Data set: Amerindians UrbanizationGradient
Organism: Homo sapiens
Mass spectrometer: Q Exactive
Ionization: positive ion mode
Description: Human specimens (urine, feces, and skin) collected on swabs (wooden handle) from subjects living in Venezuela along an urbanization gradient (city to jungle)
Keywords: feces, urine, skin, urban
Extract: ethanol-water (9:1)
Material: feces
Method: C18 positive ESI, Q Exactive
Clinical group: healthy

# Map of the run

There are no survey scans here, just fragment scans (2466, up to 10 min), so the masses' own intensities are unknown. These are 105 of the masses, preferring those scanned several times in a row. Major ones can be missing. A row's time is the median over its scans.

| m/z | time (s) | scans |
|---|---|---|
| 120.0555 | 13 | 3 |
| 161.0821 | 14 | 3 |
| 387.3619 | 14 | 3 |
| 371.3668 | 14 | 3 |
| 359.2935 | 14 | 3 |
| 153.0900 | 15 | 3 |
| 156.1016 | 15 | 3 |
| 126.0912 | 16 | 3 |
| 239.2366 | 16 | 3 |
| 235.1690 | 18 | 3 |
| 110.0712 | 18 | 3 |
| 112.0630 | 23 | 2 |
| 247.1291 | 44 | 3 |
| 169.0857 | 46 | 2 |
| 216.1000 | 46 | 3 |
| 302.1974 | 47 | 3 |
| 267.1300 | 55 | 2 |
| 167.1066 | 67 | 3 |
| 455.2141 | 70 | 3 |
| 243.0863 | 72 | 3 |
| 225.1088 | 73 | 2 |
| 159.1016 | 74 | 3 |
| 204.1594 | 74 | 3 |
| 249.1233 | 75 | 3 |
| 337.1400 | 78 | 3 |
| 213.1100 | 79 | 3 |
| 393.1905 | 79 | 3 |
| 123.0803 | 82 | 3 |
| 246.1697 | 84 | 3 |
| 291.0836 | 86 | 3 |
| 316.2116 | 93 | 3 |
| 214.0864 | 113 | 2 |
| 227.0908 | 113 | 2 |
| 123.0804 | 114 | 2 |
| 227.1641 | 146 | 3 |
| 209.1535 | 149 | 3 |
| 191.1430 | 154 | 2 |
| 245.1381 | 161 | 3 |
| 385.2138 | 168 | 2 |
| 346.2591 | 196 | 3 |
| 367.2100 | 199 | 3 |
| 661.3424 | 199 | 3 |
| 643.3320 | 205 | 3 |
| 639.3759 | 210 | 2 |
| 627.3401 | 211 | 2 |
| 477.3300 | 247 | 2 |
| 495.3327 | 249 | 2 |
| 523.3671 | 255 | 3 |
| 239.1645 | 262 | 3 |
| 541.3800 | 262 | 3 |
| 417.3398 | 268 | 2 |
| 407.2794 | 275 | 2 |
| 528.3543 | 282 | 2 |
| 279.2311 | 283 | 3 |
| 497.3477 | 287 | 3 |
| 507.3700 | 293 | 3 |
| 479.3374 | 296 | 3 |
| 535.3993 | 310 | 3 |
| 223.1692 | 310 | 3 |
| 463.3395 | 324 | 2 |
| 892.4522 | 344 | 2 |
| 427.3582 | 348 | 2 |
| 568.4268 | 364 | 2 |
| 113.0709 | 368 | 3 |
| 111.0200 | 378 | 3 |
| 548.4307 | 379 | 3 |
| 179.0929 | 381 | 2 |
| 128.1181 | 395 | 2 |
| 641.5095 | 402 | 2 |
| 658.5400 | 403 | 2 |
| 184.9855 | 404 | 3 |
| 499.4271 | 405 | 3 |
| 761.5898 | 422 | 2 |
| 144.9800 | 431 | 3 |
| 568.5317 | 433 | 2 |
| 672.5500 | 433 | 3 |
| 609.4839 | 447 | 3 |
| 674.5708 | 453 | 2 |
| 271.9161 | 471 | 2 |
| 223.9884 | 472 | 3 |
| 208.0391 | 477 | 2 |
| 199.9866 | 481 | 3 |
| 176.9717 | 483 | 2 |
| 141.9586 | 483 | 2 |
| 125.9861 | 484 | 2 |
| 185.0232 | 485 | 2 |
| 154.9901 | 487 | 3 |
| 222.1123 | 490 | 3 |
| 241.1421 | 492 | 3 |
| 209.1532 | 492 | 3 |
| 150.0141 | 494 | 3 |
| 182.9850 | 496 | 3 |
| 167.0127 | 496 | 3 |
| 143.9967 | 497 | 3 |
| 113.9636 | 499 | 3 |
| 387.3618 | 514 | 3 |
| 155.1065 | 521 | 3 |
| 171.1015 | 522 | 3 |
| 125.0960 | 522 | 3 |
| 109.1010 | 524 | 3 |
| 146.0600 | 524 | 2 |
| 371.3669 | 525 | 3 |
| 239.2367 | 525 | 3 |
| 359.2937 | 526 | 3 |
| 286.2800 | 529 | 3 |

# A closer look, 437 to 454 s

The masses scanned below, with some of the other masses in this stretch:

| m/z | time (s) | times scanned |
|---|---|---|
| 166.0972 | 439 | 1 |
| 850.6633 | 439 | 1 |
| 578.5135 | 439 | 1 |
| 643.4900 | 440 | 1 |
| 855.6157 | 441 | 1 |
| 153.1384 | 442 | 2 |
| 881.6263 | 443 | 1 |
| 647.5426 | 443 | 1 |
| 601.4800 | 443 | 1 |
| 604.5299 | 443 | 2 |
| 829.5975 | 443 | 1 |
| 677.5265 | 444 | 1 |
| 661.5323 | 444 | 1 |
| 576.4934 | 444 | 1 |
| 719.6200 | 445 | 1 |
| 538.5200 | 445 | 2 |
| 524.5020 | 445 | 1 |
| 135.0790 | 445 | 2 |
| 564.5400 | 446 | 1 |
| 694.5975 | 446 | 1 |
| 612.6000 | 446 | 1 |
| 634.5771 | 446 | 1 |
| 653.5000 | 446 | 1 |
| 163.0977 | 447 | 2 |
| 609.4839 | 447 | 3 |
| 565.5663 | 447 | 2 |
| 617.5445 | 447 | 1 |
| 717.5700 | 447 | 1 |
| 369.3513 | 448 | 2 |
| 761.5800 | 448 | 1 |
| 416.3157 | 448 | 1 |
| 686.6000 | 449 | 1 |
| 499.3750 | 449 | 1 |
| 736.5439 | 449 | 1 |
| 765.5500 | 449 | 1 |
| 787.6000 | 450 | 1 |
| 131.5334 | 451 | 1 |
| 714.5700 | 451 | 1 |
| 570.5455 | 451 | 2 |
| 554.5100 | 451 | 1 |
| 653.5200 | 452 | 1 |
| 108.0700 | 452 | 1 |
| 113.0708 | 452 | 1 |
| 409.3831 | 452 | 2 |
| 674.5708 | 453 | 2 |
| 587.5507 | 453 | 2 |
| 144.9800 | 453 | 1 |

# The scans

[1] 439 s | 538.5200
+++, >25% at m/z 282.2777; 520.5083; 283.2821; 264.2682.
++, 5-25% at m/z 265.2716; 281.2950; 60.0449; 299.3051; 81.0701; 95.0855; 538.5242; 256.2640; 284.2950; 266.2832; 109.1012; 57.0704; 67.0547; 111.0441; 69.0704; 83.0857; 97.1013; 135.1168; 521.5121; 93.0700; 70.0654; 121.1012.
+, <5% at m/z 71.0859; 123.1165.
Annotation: Likely the lipid Cer 34:1;O2 (C34H67NO3, [M+H]+). A better scan would help confirm this. Confidence 0.82.

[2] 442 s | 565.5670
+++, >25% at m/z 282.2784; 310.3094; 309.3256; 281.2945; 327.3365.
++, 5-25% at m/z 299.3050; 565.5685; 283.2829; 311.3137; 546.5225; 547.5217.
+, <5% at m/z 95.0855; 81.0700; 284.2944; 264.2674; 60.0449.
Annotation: Assigned ions: 310.3094 C20H40NO+, 282.2784 C18H36NO+. [M+H]+ of C36H72N2O2; probably N-[2-(hexadecanoylamino)ethyl]octadecanamide, CCCCCCCCCCCCCCCCCC(=O)NCCNC(=O)CCCCCCCCCCCCCCC or a near isomer. Confidence 0.73. Likely class: Fatty Acyls.

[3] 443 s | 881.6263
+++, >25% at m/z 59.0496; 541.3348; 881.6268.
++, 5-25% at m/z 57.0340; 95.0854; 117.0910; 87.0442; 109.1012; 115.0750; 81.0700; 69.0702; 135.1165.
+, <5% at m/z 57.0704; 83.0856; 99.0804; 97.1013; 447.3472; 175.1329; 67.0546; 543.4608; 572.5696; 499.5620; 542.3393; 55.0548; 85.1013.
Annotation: Small ions: 109.1012 C8H13+, 95.0854 C7H11+, 87.0442 C4H7O2+, 59.0496 C3H7O+, 57.0340 C3H5O+.

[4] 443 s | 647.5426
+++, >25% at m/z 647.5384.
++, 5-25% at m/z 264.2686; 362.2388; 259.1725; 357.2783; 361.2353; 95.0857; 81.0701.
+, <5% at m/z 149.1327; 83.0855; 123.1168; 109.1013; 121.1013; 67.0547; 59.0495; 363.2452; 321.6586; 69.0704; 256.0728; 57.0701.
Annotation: Small ions: 149.1327 C11H17+, 123.1168 C9H15+, 95.0857 C7H11+, 83.0855 C6H11+, 81.0701 C6H9+.

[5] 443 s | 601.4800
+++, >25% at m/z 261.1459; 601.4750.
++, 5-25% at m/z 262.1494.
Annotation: Best ion formula, uncertain: C36H66NaO5+. This ion alone may not settle the call. Confidence 0.79.

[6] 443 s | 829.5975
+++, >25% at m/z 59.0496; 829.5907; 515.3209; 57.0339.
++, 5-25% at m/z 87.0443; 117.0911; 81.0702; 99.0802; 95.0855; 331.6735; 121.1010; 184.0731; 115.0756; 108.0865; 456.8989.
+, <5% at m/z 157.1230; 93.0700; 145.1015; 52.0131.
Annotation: Small ions: 95.0855 C7H11+, 87.0443 C4H7O2+, 81.0702 C6H9+, 59.0496 C3H7O+, 57.0339 C3H5O+.

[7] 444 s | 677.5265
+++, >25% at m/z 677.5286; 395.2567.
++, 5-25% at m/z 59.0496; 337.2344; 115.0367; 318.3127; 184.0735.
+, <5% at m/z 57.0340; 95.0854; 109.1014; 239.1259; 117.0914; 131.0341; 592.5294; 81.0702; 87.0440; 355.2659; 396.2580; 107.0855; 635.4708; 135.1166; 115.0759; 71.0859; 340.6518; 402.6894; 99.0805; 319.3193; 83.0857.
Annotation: Small ions: 117.0914 C6H13O2+, 109.1014 C8H13+, 95.0854 C7H11+, 59.0496 C3H7O+, 57.0340 C3H5O+.

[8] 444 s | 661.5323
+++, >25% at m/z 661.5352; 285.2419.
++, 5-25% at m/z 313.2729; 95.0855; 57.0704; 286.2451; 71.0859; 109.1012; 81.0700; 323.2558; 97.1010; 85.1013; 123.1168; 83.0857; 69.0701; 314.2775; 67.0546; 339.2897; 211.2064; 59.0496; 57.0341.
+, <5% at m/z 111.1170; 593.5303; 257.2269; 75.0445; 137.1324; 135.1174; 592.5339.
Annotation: Best ion formula, uncertain: C39H74NaO6+. A better scan would help confirm this. Confidence 0.52.

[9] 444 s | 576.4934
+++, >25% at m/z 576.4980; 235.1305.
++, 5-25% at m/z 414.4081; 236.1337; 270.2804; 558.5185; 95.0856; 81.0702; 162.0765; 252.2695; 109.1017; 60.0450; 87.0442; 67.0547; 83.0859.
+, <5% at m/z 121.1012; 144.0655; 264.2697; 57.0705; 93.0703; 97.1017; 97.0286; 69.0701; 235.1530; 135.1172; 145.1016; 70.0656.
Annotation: Likely formula C34H67NO4 ([M+Na]+, ion C34H67NNaO4+). A better scan would help confirm this. Confidence 0.78.

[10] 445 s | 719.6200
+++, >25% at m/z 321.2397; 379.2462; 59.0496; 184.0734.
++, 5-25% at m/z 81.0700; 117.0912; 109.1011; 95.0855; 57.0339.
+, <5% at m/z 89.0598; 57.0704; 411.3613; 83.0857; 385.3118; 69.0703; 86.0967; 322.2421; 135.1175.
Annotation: Small ions: 109.1011 C8H13+, 95.0855 C7H11+, 81.0700 C6H9+, 59.0496 C3H7O+, 57.0339 C3H5O+.

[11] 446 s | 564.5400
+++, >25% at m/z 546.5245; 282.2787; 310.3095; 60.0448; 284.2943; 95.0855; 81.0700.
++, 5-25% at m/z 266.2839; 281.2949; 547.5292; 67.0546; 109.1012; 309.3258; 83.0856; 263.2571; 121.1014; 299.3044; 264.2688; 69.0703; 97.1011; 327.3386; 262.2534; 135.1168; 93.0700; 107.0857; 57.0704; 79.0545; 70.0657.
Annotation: Small ions: 109.1012 C8H13+, 95.0855 C7H11+, 81.0700 C6H9+, 67.0546 C5H7+, 60.0448 C2H6NO+.

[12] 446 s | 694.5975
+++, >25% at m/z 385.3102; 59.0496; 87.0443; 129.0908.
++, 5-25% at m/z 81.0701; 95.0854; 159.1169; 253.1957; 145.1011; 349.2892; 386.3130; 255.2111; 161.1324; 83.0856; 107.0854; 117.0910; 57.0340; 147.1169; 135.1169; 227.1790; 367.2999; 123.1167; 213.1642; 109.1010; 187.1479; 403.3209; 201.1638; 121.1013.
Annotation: Small ions: 159.1169 C12H15+, 95.0854 C7H11+, 87.0443 C4H7O2+, 81.0701 C6H9+, 59.0496 C3H7O+.

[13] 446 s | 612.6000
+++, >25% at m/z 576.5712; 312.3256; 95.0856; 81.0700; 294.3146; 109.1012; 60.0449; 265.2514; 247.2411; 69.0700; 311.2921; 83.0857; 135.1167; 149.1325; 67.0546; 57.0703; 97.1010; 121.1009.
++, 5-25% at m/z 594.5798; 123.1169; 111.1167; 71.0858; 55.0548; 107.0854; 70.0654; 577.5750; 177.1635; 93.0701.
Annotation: Small ions: 109.1012 C8H13+, 95.0856 C7H11+, 81.0700 C6H9+, 69.0700 C5H9+, 60.0449 C2H6NO+.

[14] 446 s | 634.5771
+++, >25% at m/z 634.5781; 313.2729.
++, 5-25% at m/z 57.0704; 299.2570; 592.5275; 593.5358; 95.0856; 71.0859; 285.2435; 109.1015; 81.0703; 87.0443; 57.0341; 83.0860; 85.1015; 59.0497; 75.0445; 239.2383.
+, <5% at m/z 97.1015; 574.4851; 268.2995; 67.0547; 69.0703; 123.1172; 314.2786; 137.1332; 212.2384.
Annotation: Formula candidates: C40H76NO4+ 0.81. Assuming C40H76NO4+: fragments: 313.2729 C19H37O3+, 299.2570 C18H35O3+, 57.0704 C4H9+.

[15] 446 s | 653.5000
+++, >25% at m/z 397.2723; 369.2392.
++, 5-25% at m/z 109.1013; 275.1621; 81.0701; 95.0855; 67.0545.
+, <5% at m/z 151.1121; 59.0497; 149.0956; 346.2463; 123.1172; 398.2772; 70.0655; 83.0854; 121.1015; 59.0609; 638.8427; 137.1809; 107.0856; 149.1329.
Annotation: Small ions: 109.1013 C8H13+, 95.0855 C7H11+, 81.0701 C6H9+, 67.0545 C5H7+.

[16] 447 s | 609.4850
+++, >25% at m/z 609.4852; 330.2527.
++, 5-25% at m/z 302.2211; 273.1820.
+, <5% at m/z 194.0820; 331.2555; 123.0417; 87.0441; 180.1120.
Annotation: Tentatively the lipid FA 36:5;O2 ethyl ester (C38H66O4, [M+Na]+). This ion alone may not settle the call. Confidence 0.65.

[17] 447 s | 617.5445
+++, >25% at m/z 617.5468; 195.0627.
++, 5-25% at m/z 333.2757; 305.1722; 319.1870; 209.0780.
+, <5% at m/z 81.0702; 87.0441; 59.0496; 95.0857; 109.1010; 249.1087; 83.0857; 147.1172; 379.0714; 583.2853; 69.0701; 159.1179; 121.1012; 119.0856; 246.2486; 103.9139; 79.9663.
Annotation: Small ions: 109.1010 C8H13+, 95.0857 C7H11+, 87.0441 C4H7O2+, 81.0702 C6H9+, 59.0496 C3H7O+.

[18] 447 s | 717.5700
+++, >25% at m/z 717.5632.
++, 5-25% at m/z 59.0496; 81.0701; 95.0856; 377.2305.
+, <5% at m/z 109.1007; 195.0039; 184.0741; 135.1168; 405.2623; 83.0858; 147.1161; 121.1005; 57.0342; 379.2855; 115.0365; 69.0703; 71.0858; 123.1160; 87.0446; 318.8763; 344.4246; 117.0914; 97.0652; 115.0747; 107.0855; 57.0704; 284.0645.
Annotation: Formula candidates: C44H77O7+ 0.14. Small ions: 109.1007 C8H13+, 95.0856 C7H11+, 83.0858 C6H11+, 81.0701 C6H9+, 59.0496 C3H7O+.

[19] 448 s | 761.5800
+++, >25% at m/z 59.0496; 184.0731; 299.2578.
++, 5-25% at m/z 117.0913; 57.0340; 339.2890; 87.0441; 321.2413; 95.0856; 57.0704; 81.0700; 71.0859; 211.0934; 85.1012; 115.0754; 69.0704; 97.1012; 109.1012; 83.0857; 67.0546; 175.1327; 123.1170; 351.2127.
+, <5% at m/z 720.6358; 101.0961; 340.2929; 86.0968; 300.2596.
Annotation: Composition C41H82N2O8P+; not identified further. Confidence 0.94. Likely class: Glycerophospholipids. A better scan would help confirm this.

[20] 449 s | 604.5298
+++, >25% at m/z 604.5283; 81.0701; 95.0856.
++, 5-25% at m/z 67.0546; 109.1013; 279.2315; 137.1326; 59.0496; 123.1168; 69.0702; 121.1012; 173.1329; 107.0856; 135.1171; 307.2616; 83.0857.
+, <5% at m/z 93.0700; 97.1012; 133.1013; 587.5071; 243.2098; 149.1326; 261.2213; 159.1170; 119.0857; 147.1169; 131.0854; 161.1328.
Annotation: Comes out with scan 16, and together they fit one molecule, C38H66O4, as [M+Na]+ there and [M+NH4]+ here. So this ion is probably C38H70NO4+.

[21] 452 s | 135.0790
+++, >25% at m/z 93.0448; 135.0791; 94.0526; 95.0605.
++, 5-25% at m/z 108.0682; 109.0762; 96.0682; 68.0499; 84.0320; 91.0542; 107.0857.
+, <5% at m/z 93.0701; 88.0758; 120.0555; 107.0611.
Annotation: Neutral losses: HCN to 108.0682. Small ions: 107.0857 C8H11+, 95.0605 C5H7N2+, 93.0448 C5H5N2+, 91.0542 C7H7+, 68.0499 C4H6N+.

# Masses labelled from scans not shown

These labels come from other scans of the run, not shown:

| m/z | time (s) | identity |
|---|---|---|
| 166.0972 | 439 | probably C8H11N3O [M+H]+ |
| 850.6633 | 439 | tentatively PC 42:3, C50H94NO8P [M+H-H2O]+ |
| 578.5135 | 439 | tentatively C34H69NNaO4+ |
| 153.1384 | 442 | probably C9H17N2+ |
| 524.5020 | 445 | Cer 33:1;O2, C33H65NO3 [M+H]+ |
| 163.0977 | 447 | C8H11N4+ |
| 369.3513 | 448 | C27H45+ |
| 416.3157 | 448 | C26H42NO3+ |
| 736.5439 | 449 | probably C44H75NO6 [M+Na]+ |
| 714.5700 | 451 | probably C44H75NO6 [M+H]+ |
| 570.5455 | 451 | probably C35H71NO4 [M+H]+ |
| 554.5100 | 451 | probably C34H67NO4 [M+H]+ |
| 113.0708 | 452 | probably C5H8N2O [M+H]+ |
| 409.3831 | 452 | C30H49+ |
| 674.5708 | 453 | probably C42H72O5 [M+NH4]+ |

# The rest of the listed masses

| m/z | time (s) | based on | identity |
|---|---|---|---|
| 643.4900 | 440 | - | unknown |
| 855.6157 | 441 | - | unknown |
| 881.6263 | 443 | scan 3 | unknown |
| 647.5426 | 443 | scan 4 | unknown |
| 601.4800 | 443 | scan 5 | tentatively C36H66NaO5+ |
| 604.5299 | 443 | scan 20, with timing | probably [M+NH4]+ of the molecule that gives 609.4839 (tentatively FA 36:5;O2 ethyl ester) |
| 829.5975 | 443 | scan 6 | unknown |
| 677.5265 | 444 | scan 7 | unknown |
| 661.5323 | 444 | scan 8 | tentatively C39H74NaO6+ |
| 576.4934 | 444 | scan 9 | probably C34H67NO4 [M+Na]+ |
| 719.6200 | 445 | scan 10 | unknown |
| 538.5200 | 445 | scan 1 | likely Cer 34:1;O2, C34H67NO3 [M+H]+ |
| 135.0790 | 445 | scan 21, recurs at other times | unknown (perhaps background, or a peak's tail) |
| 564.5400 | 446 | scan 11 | unknown |
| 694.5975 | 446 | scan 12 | unknown |
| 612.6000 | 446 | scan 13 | unknown |
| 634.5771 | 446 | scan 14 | unknown |
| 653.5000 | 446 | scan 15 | unknown |
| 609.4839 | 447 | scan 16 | tentatively FA 36:5;O2 ethyl ester, C38H66O4 [M+Na]+ |
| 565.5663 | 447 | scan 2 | likely N-[2-(hexadecanoylamino)ethyl]octadecanamide or an isomer, C36H72N2O2 [M+H]+, usually a lab contaminant |
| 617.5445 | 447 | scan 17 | unknown |
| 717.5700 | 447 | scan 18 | unknown |
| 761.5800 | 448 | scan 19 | probably C41H82N2O8P+ |
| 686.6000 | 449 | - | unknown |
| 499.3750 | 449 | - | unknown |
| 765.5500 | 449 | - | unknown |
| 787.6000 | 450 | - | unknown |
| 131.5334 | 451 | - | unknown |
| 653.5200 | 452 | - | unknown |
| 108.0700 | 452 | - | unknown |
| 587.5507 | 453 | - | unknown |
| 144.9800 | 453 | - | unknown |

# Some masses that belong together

- At 447 s, 2 masses probably come from one molecule, tentatively FA 36:5;O2 ethyl ester (C38H66O4): 609.4839 [M+Na]+ and 604.5299 [M+NH4]+.